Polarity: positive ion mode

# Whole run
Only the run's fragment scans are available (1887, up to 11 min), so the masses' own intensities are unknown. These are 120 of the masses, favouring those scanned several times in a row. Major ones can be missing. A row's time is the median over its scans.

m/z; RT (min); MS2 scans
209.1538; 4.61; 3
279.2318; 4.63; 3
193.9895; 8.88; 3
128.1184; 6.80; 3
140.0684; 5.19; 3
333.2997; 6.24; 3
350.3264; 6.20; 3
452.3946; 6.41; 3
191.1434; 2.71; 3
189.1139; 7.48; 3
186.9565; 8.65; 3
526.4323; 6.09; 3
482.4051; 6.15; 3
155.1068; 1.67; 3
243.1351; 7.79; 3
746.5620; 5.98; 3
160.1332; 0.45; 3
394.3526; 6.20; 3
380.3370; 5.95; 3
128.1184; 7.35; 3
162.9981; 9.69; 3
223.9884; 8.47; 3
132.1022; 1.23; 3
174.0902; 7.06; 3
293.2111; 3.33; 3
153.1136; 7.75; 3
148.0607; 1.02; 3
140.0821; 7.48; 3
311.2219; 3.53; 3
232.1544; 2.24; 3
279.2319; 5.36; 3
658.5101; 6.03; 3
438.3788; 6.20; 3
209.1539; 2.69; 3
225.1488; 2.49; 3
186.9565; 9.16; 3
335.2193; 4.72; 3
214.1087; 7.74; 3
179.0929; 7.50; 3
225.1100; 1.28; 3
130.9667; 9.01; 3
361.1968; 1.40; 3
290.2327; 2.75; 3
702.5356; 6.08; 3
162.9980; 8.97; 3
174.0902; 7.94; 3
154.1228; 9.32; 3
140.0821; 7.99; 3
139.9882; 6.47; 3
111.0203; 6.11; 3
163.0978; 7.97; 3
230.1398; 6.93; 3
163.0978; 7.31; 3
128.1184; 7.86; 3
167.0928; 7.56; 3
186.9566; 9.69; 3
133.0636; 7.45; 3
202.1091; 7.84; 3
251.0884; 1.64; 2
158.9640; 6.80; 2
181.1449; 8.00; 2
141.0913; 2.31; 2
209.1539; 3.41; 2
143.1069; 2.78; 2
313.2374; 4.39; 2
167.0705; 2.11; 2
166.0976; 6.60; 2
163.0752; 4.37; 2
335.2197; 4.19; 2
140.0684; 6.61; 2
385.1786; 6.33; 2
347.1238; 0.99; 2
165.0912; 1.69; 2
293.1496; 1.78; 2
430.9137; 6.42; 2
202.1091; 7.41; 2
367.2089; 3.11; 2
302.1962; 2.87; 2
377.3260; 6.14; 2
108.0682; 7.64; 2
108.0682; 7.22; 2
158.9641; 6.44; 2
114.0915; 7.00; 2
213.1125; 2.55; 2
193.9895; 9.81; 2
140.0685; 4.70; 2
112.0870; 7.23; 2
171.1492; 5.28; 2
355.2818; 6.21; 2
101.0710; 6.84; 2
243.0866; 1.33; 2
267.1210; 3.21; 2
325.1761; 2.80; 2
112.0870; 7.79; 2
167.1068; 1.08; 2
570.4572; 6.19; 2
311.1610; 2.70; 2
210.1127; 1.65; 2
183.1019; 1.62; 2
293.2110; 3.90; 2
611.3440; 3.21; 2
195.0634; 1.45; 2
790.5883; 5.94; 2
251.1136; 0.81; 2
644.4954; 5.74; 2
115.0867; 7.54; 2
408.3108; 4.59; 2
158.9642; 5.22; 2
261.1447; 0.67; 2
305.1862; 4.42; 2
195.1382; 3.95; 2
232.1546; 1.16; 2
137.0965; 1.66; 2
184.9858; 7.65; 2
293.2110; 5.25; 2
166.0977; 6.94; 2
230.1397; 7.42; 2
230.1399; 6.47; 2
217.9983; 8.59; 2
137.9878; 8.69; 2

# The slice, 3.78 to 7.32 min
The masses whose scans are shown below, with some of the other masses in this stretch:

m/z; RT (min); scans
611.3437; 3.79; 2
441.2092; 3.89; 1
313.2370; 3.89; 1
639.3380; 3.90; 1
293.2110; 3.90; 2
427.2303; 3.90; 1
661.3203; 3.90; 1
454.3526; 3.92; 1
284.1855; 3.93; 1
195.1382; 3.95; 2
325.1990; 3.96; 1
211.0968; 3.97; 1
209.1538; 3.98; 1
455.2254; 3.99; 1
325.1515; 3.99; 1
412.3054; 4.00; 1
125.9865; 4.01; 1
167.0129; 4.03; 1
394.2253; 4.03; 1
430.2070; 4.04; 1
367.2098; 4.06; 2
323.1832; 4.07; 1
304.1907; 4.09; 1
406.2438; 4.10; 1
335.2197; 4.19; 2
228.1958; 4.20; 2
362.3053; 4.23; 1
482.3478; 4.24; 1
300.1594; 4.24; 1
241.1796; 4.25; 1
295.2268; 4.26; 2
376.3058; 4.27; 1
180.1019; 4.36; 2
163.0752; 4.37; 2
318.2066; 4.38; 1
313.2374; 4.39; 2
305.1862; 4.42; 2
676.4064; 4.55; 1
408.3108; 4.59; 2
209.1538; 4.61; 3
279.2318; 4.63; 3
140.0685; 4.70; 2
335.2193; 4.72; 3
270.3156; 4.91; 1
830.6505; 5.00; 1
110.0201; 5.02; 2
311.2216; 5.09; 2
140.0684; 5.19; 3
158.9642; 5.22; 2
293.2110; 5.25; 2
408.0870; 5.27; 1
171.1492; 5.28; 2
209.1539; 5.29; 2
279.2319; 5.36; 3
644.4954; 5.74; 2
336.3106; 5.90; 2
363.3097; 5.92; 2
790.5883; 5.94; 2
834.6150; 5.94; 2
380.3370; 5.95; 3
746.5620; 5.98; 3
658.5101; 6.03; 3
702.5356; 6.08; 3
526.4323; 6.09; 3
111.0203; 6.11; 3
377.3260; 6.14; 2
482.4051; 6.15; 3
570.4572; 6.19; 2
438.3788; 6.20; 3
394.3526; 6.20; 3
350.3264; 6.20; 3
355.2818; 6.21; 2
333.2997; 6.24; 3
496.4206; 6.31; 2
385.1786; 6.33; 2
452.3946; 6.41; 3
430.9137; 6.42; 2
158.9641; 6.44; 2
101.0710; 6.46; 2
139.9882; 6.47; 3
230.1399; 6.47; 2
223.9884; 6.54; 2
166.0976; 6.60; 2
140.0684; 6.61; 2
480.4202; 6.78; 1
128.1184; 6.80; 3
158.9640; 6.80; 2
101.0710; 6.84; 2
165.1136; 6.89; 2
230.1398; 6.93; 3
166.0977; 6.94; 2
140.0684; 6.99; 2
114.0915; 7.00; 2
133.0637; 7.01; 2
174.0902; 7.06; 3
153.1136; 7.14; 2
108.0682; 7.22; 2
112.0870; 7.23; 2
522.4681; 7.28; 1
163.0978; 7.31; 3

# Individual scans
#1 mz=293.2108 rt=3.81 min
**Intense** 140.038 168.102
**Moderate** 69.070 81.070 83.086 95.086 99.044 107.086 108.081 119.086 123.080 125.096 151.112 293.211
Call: Ion formula C18H29O3+; adduct and structure open.
Peaks:
293.211: precursor
151.112: C10H15O+
125.096: C8H13O+
123.080: C8H11O+
119.086: C9H11+
107.086: C8H11+
99.044: C5H7O2+
95.086: C7H11+
83.086: C6H11+
81.070: C6H9+
69.070: C5H9+

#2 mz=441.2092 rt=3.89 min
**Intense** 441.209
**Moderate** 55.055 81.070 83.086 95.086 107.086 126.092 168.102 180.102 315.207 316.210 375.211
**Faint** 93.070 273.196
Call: Low-mass fragments fit 126.092 C7H12NO+, 107.086 C8H11+, 95.086 C7H11+, 93.070 C7H9+, 83.086 C6H11+, 81.070 C6H9+, 55.055 C4H7+. No formula scored well. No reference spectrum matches.

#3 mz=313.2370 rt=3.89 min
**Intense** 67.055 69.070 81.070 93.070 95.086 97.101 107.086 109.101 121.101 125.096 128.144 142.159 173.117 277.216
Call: C18H33O4+; most likely C18H32O4 as [M+H]+. No structure assigned.
Peaks:
277.216: C18H29O2+
173.117: C9H17O3+
125.096: C8H13O+
121.101: C9H13+
109.101: C8H13+
107.086: C8H11+
97.101: C7H13+
95.086: C7H11+
93.070: C7H9+
81.070: C6H9+
69.070: C5H9+
67.055: C5H7+

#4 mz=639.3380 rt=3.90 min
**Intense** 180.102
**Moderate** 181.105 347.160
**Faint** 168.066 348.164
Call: C34H47N4O8+; most likely C34H46N4O8 as [M+H]+. No structure assigned. Likely class: Tetrapyrroles and derivatives.
Peaks:
347.160: C18H23N2O5+
180.102: C10H14NO2+
168.066: C8H10NO3+

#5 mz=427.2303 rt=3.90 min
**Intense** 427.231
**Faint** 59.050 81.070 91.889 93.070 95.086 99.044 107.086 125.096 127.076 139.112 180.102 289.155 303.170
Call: Low-mass fragments fit 139.112 C9H15O+, 127.076 C7H11O2+, 125.096 C8H13O+, 107.086 C8H11+, 99.044 C5H7O2+, 95.086 C7H11+, 93.070 C7H9+, 81.070 C6H9+, 59.050 C3H7O+. No formula scored well. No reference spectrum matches.

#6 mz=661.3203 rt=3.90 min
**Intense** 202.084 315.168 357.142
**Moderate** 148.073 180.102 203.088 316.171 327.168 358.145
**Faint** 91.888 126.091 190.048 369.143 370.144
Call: Elutes with scan 4, and together they fit one molecule, C34H46N4O8, as [M+H]+ there and [M+Na]+ here. The ion is then C34H46N4NaO8+.
Peaks:
370.144: C24H20NO3+
369.143: C18H22N2NaO5+
202.084: C10H13NNaO2+
190.048: C8H9NNaO3+
180.102: C10H14NO2+
148.073: C7H11NNaO+
126.091: C7H12NO+

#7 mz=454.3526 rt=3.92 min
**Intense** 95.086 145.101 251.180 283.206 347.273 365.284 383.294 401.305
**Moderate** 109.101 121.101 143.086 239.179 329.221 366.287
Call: Ion formula C26H48NO5+; adduct and structure open. Likely class: Steroids and steroid derivatives.
Peaks:
401.305: C26H41O3+
383.294: C26H39O2+
365.284: C26H37O+
239.179: C18H23+
145.101: C11H13+
143.086: C11H11+
121.101: C9H13+
109.101: C8H13+
95.086: C7H11+

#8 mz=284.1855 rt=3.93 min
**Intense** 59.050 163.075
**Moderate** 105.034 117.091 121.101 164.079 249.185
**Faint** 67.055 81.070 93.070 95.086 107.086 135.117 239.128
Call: C15H26NO4+; most likely C15H22O4 as [M+NH4]+. No structure assigned. Much of the strong signal is not assigned to this ion.

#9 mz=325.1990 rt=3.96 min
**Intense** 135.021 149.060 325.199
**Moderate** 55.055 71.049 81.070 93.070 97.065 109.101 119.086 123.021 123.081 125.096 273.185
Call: C16H30NaO5+; most likely C16H30O5 as [M+Na]+. No structure assigned. Another ion of the same compound would help confirm this.
Peaks:
325.199: precursor
149.060: C9H9O2+
125.096: C8H13O+
123.081: C8H11O+
119.086: C9H11+
109.101: C8H13+
97.065: C6H9O+
93.070: C7H9+
81.070: C6H9+
71.049: C4H7O+
55.055: C4H7+

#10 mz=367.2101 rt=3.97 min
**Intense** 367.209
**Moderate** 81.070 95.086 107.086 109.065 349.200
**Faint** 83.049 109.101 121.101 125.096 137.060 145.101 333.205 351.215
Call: Tentative composition C18H32NaO6+. A better scan would help confirm this.
Peaks:
367.209: precursor
349.200: C18H30NaO5+
145.101: C11H13+
137.060: C8H9O2+
125.096: C8H13O+
121.101: C9H13+
109.101: C8H13+
109.065: C7H9O+
107.086: C8H11+
95.086: C7H11+
83.049: C5H7O+
81.070: C6H9+

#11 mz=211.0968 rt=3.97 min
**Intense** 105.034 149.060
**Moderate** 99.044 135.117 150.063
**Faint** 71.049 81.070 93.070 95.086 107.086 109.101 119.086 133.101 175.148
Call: [M+H]+ of C11H14O4; a weak lead is 2-(2-Hydroxyethoxy)ethyl benzoate, O=C(OCCOCCO)c1ccccc1 or something close to it. Likely class: Benzene and substituted derivatives.
Peaks:
149.060: C9H9O2+
133.101: C10H13+
119.086: C9H11+
109.101: C8H13+
107.086: C8H11+
105.034: C7H5O+
99.044: C5H7O2+
95.086: C7H11+
93.070: C7H9+
81.070: C6H9+
71.049: C4H7O+
Possible structures for C11H14O4 [M+H]+ (probability):
2-(2-Hydroxyethoxy)ethyl benzoate, O=C(OCCOCCO)c1ccccc1: 50%
other: 50%

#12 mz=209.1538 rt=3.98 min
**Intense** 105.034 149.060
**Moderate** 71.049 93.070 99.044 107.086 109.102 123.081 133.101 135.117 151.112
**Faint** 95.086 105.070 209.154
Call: Tentative composition C13H21O2+.
Peaks:
209.154: precursor
151.112: C10H15O+
135.117: C10H15+
133.101: C10H13+
123.081: C8H11O+
109.102: C8H13+
107.086: C8H11+
105.070: C8H9+
105.034: C7H5O+
99.044: C5H7O2+
95.086: C7H11+
93.070: C7H9+
71.049: C4H7O+

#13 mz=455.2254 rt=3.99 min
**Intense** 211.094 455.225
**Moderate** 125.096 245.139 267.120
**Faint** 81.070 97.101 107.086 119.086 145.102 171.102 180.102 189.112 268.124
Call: Tentative composition C21H36NaO9+.
Peaks:
455.225: precursor
267.120: C12H20NaO5+
245.139: C12H21O5+
211.094: C9H16NaO4+
189.112: C9H17O4+
171.102: C9H15O3+
145.102: C11H13+
125.096: C8H13O+
119.086: C9H11+
107.086: C8H11+
97.101: C7H13+
81.070: C6H9+

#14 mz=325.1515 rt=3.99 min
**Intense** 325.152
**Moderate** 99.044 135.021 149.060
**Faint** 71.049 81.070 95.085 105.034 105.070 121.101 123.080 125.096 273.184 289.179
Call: C17H22N2NaO3+; most likely C17H22N2O3 as [M+Na]+. No structure assigned. Another ion of the same compound would help confirm this.
Peaks:
325.152: precursor
149.060: C9H9O2+
125.096: C8H13O+
123.080: C8H11O+
121.101: C9H13+
105.070: C8H9+
105.034: C7H5O+
99.044: C5H7O2+
95.085: C7H11+
81.070: C6H9+
71.049: C4H7O+

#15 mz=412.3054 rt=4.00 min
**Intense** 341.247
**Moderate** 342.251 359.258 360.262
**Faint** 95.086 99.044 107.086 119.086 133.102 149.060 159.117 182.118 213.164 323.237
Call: [M+NH4]+ of C23H38O5; best candidate, uncertain: Norcholic acid, CC(CC(=O)O)C1CCC2C3C(O)CC4CC(O)CCC4(C)C3CC(O)C12C. Likely class: Steroids and steroid derivatives.
Peaks:
359.258: C23H35O3+
341.247: C23H33O2+
323.237: C23H31O+
213.164: C16H21+
182.118: C10H16NO2+
159.117: C12H15+
149.060: C9H9O2+
133.102: C10H13+
119.086: C9H11+
107.086: C8H11+
99.044: C5H7O2+
95.086: C7H11+
Possible structures for C23H38O5 [M+NH4]+ (probability):
Norcholic acid, CC(CC(=O)O)C1CCC2C3C(O)CC4CC(O)CCC4(C)C3CC(O)C12C: 52%
CC(CCC(=O)O)C1CCC2C1C(O)CC1C2C(O)CC2CC(O)CCC21C: 8%
CC(CCC(=O)O)C1CCC2C3C(O)CC4CC(O)CCC4C3CC(O)C12C: 5%
Noravicholic acid, CC(CC(=O)O)C1C(O)CC2C3C(O)CC4CC(O)CCC4(C)C3CCC21C: 4%
CC(CCC(=O)O)C1C(O)CC2C1CCC1C2C(O)CC2CC(O)CCC21C: 4%
other: 27%

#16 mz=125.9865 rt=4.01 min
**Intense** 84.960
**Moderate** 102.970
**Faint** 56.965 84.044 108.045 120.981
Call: Likely calcium adduct ion: CaC3H4NO2+.

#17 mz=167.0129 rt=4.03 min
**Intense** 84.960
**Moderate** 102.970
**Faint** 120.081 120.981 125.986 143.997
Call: Reads as inorganic or metal-containing ion.

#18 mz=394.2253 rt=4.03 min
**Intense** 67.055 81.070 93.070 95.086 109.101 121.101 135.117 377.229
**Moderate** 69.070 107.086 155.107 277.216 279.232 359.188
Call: C18H36NO6S+; most likely C18H32O6S as [M+NH4]+. No structure assigned.
Peaks:
359.188: C18H31O5S+
155.107: C9H15O2+
135.117: C10H15+
121.101: C9H13+
109.101: C8H13+
107.086: C8H11+
95.086: C7H11+
93.070: C7H9+
81.070: C6H9+
69.070: C5H9+
67.055: C5H7+

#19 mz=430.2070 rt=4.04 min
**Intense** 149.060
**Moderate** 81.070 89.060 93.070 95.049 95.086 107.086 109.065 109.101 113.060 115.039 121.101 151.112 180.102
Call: C20H32NO9+; most likely C20H28O9 as [M+NH4]+. No structure assigned. Likely class: Benzene and substituted derivatives.
Peaks:
180.102: C10H14NO2+
151.112: C10H15O+
149.060: C9H9O2+
121.101: C9H13+
115.039: C5H7O3+
113.060: C6H9O2+
109.101: C8H13+
109.065: C7H9O+
107.086: C8H11+
95.086: C7H11+
95.049: C6H7O+
93.070: C7H9+
89.060: C4H9O2+
81.070: C6H9+
Possible structures for C20H28O9 [M+NH4]+ (probability):
O=C(CCCC(=O)OCCOCCOC(=O)c1ccccc1)OCCOCCO (in silico): 13%
other: 87%

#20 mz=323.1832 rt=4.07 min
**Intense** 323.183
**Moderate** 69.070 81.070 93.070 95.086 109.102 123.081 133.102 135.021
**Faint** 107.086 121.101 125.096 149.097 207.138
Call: C16H28NaO5+; most likely C16H28O5 as [M+Na]+. No structure assigned. Another ion of the same compound would help confirm this.
Peaks:
323.183: precursor
207.138: C13H19O2+
149.097: C10H13O+
133.102: C10H13+
125.096: C8H13O+
123.081: C8H11O+
121.101: C9H13+
109.102: C8H13+
107.086: C8H11+
95.086: C7H11+
93.070: C7H9+
81.070: C6H9+
69.070: C5H9+

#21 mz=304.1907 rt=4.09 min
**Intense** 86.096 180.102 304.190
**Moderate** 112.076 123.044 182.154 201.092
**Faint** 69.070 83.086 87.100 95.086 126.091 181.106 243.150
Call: Ion formula C18H26NO3+; adduct and structure open.
Peaks:
304.190: precursor
201.092: C13H13O2+
182.154: C11H20NO+
180.102: C10H14NO2+
126.091: C7H12NO+
123.044: C7H7O2+
112.076: C6H10NO+
95.086: C7H11+
86.096: C5H12N+
83.086: C6H11+
69.070: C5H9+

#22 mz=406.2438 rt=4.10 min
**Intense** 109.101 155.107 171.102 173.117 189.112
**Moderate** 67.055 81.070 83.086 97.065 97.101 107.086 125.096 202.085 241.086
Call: Tentative composition C19H36NO8+.
Peaks:
189.112: C9H17O4+
173.117: C9H17O3+
171.102: C9H15O3+
155.107: C9H15O2+
125.096: C8H13O+
109.101: C8H13+
107.086: C8H11+
97.101: C7H13+
97.065: C6H9O+
83.086: C6H11+
81.070: C6H9+
67.055: C5H7+
Possible structures for C19H32O8 [M+NH4]+ (probability):
9-(8-carboxyoctanoyloxymethoxy)-9-oxononanoic acid, O=C(O)CCCCCCCC(=O)OCOC(=O)CCCCCCCC(=O)O: 39%
other: 61%

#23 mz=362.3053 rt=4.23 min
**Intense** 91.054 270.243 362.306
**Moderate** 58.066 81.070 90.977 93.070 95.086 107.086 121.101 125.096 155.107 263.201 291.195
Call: [M]+ of C23H40NO2; a weak lead is C[N+](C)(CCCCCCCCCCCCCC(=O)O)Cc1ccccc1 or something close to it.
Peaks:
362.306: precursor
270.243: C16H32NO2+
263.201: C17H27O2+
155.107: C9H15O2+
125.096: C8H13O+
121.101: C9H13+
107.086: C8H11+
95.086: C7H11+
93.070: C7H9+
91.054: C7H7+
81.070: C6H9+
58.066: C3H8N+

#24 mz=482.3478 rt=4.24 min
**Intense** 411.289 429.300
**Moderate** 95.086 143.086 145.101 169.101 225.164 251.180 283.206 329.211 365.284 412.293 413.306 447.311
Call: C27H48NO6+; most likely C27H44O6 as [M+NH4]+. No structure assigned. Likely class: Steroids and steroid derivatives.
Peaks:
447.311: C27H43O5+
429.300: C27H41O4+
411.289: C27H39O3+
365.284: C26H37O+
251.180: C19H23+
225.164: C17H21+
169.101: C13H13+
145.101: C11H13+
143.086: C11H11+
95.086: C7H11+
Possible structures for C27H44O6 [M+NH4]+ (probability):
Ecdysone, CC(C(O)CCC(C)(C)O)C1CCC2(O)C3=CC(=O)C4CC(O)C(O)CC4(C)C3CCC12C: 15%
Ponasterone A, CC(C)CCC(O)C(C)(O)C1CCC2(O)C3=CC(=O)C4CC(O)C(O)CC4(C)C3CCC12C: 8%
CC(=CCCC(C)C1CCC2C3C(O)CC4CC(O)CC(O)C4(C)C3CC(O)C12C)C(=O)O: 3%
other: 74%

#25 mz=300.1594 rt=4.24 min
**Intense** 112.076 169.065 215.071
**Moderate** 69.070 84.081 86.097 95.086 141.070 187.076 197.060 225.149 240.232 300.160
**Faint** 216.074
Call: C18H22NO3+; most likely C18H21NO3 as [M+H]+. No structure assigned.
Peaks:
300.160: precursor
215.071: C13H11O3+
197.060: C13H9O2+
187.076: C12H11O2+
169.065: C12H9O+
141.070: C11H9+
112.076: C6H10NO+
95.086: C7H11+
86.097: C5H12N+
84.081: C5H10N+
69.070: C5H9+
Possible structures for C18H21NO3 [M+H]+ (probability):
O=C(C=CC=CC=Cc1ccc(O)c(O)c1)N1CCCCC1: 45%
O=C(CC=CC=Cc1ccc2c(c1)OCO2)N1CCCCC1: 9%
other: 46%

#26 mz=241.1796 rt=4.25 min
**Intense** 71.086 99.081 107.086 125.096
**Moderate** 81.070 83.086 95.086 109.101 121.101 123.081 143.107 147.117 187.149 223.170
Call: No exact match. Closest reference: FA 18:3;O ([M+H]+ 295.2268), shifted by -54.0470 (-C4H6). 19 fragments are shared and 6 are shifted. Ion C14H25O3+, neutral C14H24O3. The scaffold is a hypothesis.
Peaks:
223.170: C14H23O2+
187.149: C14H19+
147.117: C11H15+
125.096: C8H13O+
123.081: C8H11O+
121.101: C9H13+
109.101: C8H13+
107.086: C8H11+
99.081: C6H11O+
95.086: C7H11+
83.086: C6H11+
81.070: C6H9+
71.086: C5H11+

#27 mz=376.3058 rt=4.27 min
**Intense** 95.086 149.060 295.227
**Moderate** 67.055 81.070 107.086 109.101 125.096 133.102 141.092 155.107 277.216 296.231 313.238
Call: C20H42NO5+; most likely C20H38O5 as [M+NH4]+. No structure assigned.
Peaks:
313.238: C18H33O4+
295.227: C18H31O3+
277.216: C18H29O2+
155.107: C9H15O2+
149.060: C9H9O2+
141.092: C8H13O2+
133.102: C10H13+
125.096: C8H13O+
109.101: C8H13+
107.086: C8H11+
95.086: C7H11+
81.070: C6H9+
67.055: C5H7+

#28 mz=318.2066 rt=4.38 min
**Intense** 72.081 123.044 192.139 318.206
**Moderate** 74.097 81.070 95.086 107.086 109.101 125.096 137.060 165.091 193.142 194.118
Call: Tentative composition C19H28NO3+.
Peaks:
318.206: precursor
194.118: C11H16NO2+
192.139: C12H18NO+
165.091: C10H13O2+
137.060: C8H9O2+
125.096: C8H13O+
123.044: C7H7O2+
109.101: C8H13+
107.086: C8H11+
95.086: C7H11+
81.070: C6H9+
74.097: C4H12N+
72.081: C4H10N+

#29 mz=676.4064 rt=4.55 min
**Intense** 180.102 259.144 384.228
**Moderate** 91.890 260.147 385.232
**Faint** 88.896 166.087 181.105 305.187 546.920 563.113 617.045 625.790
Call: Low-mass fragments fit 166.087 C9H12NO2+. No formula scored well. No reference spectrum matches.

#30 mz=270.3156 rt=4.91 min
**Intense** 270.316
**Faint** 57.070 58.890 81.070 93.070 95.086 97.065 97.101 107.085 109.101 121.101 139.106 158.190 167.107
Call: Ion formula C18H40N+; adduct and structure open.

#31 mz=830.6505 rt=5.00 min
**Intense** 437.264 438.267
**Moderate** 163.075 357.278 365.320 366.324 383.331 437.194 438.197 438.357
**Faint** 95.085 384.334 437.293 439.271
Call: Low-mass fragments fit 95.085 C7H11+. No formula scored well. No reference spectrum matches.

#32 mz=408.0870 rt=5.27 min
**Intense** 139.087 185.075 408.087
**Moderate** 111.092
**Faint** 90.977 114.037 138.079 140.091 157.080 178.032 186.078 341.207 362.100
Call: Tentative composition C18H22N3O2S3+.
Peaks:
408.087: precursor
185.075: C8H13N2OS+
178.032: C9H8NOS+
139.087: C7H11N2O+
114.037: C5H8NS+
111.092: C6H11N2+
Possible structures for C18H21N3O2S3 [M+H]+ (probability):
CN1C2SCC1(C)C(=O)N1C2CSC1C1CSC(c2ccccc2O)=N1 (in silico): 17%
other: 83%

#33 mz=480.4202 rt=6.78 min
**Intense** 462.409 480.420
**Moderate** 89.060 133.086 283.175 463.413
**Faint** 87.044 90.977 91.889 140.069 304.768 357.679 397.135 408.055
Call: Mass differences fit H2O to 462.409. Low-mass fragments fit 133.086 C6H13O3+, 89.060 C4H9O2+, 87.044 C4H7O2+. Commonly read as 133.086 (polyethylene glycol unit), 89.060 (polyethylene glycol unit), though other structures fit. No formula scored well. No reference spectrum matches.

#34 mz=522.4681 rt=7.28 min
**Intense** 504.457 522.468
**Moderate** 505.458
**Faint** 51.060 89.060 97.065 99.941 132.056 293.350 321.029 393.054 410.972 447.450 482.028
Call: Mass differences fit H2O to 504.457. Low-mass fragments fit 132.056 C7H6N3+, 97.065 C6H9O+, 89.060 C4H9O2+. No formula scored well. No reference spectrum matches.

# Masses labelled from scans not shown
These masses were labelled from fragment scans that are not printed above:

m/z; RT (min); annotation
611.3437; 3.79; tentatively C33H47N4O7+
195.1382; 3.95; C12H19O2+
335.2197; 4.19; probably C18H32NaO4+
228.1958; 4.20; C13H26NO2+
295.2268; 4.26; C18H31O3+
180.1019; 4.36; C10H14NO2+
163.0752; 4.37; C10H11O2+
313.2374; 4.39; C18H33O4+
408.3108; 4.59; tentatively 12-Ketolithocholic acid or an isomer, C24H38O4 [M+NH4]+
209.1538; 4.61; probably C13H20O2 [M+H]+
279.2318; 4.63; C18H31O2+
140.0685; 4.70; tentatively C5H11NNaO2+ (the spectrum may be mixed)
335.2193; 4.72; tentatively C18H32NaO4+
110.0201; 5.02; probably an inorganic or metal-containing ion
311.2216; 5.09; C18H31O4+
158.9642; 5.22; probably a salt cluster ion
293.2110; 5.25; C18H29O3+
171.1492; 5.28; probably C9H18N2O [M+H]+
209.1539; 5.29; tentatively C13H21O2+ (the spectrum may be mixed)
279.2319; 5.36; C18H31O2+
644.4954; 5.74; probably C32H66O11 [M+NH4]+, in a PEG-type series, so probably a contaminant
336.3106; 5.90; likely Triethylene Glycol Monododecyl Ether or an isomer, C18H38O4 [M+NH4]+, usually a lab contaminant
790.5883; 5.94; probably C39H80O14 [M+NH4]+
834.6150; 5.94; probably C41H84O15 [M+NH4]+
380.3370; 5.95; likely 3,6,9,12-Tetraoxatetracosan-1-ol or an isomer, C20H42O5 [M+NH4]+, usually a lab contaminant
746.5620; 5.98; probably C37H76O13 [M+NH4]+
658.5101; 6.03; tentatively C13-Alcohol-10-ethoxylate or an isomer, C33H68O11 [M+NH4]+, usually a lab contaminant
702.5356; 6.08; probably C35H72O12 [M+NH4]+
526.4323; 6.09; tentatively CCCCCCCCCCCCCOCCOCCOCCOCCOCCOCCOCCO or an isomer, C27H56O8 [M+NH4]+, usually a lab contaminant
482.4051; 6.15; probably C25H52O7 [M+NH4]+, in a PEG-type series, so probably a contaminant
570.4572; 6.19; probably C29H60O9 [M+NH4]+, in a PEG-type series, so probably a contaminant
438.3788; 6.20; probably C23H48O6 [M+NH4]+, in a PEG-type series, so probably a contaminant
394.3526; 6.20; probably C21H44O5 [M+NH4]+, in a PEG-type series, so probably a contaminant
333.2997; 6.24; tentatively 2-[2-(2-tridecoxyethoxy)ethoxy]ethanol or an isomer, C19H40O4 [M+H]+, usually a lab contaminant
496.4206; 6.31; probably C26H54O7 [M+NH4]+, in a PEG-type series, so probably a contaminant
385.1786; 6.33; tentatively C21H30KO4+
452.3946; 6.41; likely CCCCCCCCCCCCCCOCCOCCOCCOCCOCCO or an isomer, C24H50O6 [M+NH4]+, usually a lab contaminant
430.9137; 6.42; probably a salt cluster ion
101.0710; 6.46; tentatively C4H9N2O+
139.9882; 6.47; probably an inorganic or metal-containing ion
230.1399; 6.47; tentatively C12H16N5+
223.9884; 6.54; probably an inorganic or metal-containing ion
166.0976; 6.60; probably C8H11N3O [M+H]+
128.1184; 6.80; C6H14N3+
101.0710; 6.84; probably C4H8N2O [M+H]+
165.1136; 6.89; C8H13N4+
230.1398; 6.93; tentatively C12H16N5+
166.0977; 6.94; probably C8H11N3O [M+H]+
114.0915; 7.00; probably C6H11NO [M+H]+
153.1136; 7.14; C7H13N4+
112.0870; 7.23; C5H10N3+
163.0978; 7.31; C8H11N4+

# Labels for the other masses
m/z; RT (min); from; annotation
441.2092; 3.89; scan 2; not assigned
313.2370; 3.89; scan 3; probably C18H32O4 [M+H]+
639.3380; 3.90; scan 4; probably C34H46N4O8 [M+H]+
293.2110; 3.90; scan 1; C18H29O3+
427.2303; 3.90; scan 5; not assigned
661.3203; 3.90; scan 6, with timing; probably [M+Na]+ of the molecule that gives 639.3380 (C34H46N4O8)
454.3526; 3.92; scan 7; C26H48NO5+
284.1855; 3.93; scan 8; probably C15H22O4 [M+NH4]+ (the spectrum may be mixed)
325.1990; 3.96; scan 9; probably C16H30O5 [M+Na]+
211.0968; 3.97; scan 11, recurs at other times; tentatively 2-(2-Hydroxyethoxy)ethyl benzoate or an isomer, C11H14O4 [M+H]+, usually a lab contaminant (perhaps background, or a peak's tail)
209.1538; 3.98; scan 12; tentatively C13H21O2+
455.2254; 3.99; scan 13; tentatively C21H36NaO9+
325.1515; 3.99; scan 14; probably C17H22N2O3 [M+Na]+
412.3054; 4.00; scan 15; tentatively Norcholic acid, C23H38O5 [M+NH4]+
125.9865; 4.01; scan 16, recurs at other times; probably a calcium adduct ion (perhaps background, or a peak's tail)
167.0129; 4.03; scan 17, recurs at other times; probably an inorganic or metal-containing ion (perhaps background, or a peak's tail)
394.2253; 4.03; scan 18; probably C18H32O6S [M+NH4]+
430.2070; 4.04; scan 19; probably C20H28O9 [M+NH4]+
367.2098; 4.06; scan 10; tentatively C18H32NaO6+
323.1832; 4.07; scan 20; probably C16H28O5 [M+Na]+
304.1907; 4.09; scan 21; C18H26NO3+
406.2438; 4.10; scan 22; tentatively C19H36NO8+
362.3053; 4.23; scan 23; tentatively C[N+](C)(CCCCCCCCCCCCCC(=O)O)Cc1ccccc1 or an isomer, C23H40NO2 [M]+
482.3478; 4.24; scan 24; probably C27H44O6 [M+NH4]+
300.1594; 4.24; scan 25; probably C18H21NO3 [M+H]+
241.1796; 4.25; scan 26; probably C14H24O3 [M+H]+
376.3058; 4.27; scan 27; probably C20H38O5 [M+NH4]+
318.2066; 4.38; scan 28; tentatively C19H28NO3+
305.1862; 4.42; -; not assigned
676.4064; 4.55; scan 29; not assigned
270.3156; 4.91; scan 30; probably C18H40N+
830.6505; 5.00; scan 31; not assigned
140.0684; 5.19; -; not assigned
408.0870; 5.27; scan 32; tentatively C18H22N3O2S3+
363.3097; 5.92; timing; probably [M+H]+ of the molecule that gives 380.3370 (likely 3,6,9,12-Tetraoxatetracosan-1-ol or an isomer), usually a lab contaminant
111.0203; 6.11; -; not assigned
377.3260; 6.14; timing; probably [M+H]+ of the molecule that gives 394.3526 (C21H44O5), in a PEG-type series, so probably a contaminant
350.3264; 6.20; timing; probably [M+NH4]+ of the molecule that gives 333.2997 (tentatively 2-[2-(2-tridecoxyethoxy)ethoxy]ethanol or an isomer), usually a lab contaminant
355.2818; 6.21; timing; probably [M+Na]+ of the molecule that gives 333.2997 (tentatively 2-[2-(2-tridecoxyethoxy)ethoxy]ethanol or an isomer), usually a lab contaminant
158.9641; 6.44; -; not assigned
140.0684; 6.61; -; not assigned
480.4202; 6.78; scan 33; not assigned
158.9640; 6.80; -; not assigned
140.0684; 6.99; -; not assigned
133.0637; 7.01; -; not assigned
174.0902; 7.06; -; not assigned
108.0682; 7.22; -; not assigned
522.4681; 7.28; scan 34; not assigned

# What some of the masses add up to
- At 3.90 min, 2 masses probably come from one molecule, C34H46N4O8: 639.3380 [M+H]+ and 661.3203 [M+Na]+.
- At 5.95 min, 2 masses probably come from one molecule, likely 3,6,9,12-Tetraoxatetracosan-1-ol or an isomer (C20H42O5), usually a lab contaminant: 380.3370 [M+NH4]+ and 363.3097 [M+H]+.
- At 6.20 min, 2 masses probably come from one molecule, C21H44O5, in a PEG-type series, so probably a contaminant: 394.3526 [M+NH4]+ and 377.3260 [M+H]+.
- At 6.24 min, 3 masses probably come from one molecule, tentatively 2-[2-(2-tridecoxyethoxy)ethoxy]ethanol or an isomer (C19H40O4), usually a lab contaminant: 333.2997 [M+H]+, 355.2818 [M+Na]+ and 350.3264 [M+NH4]+.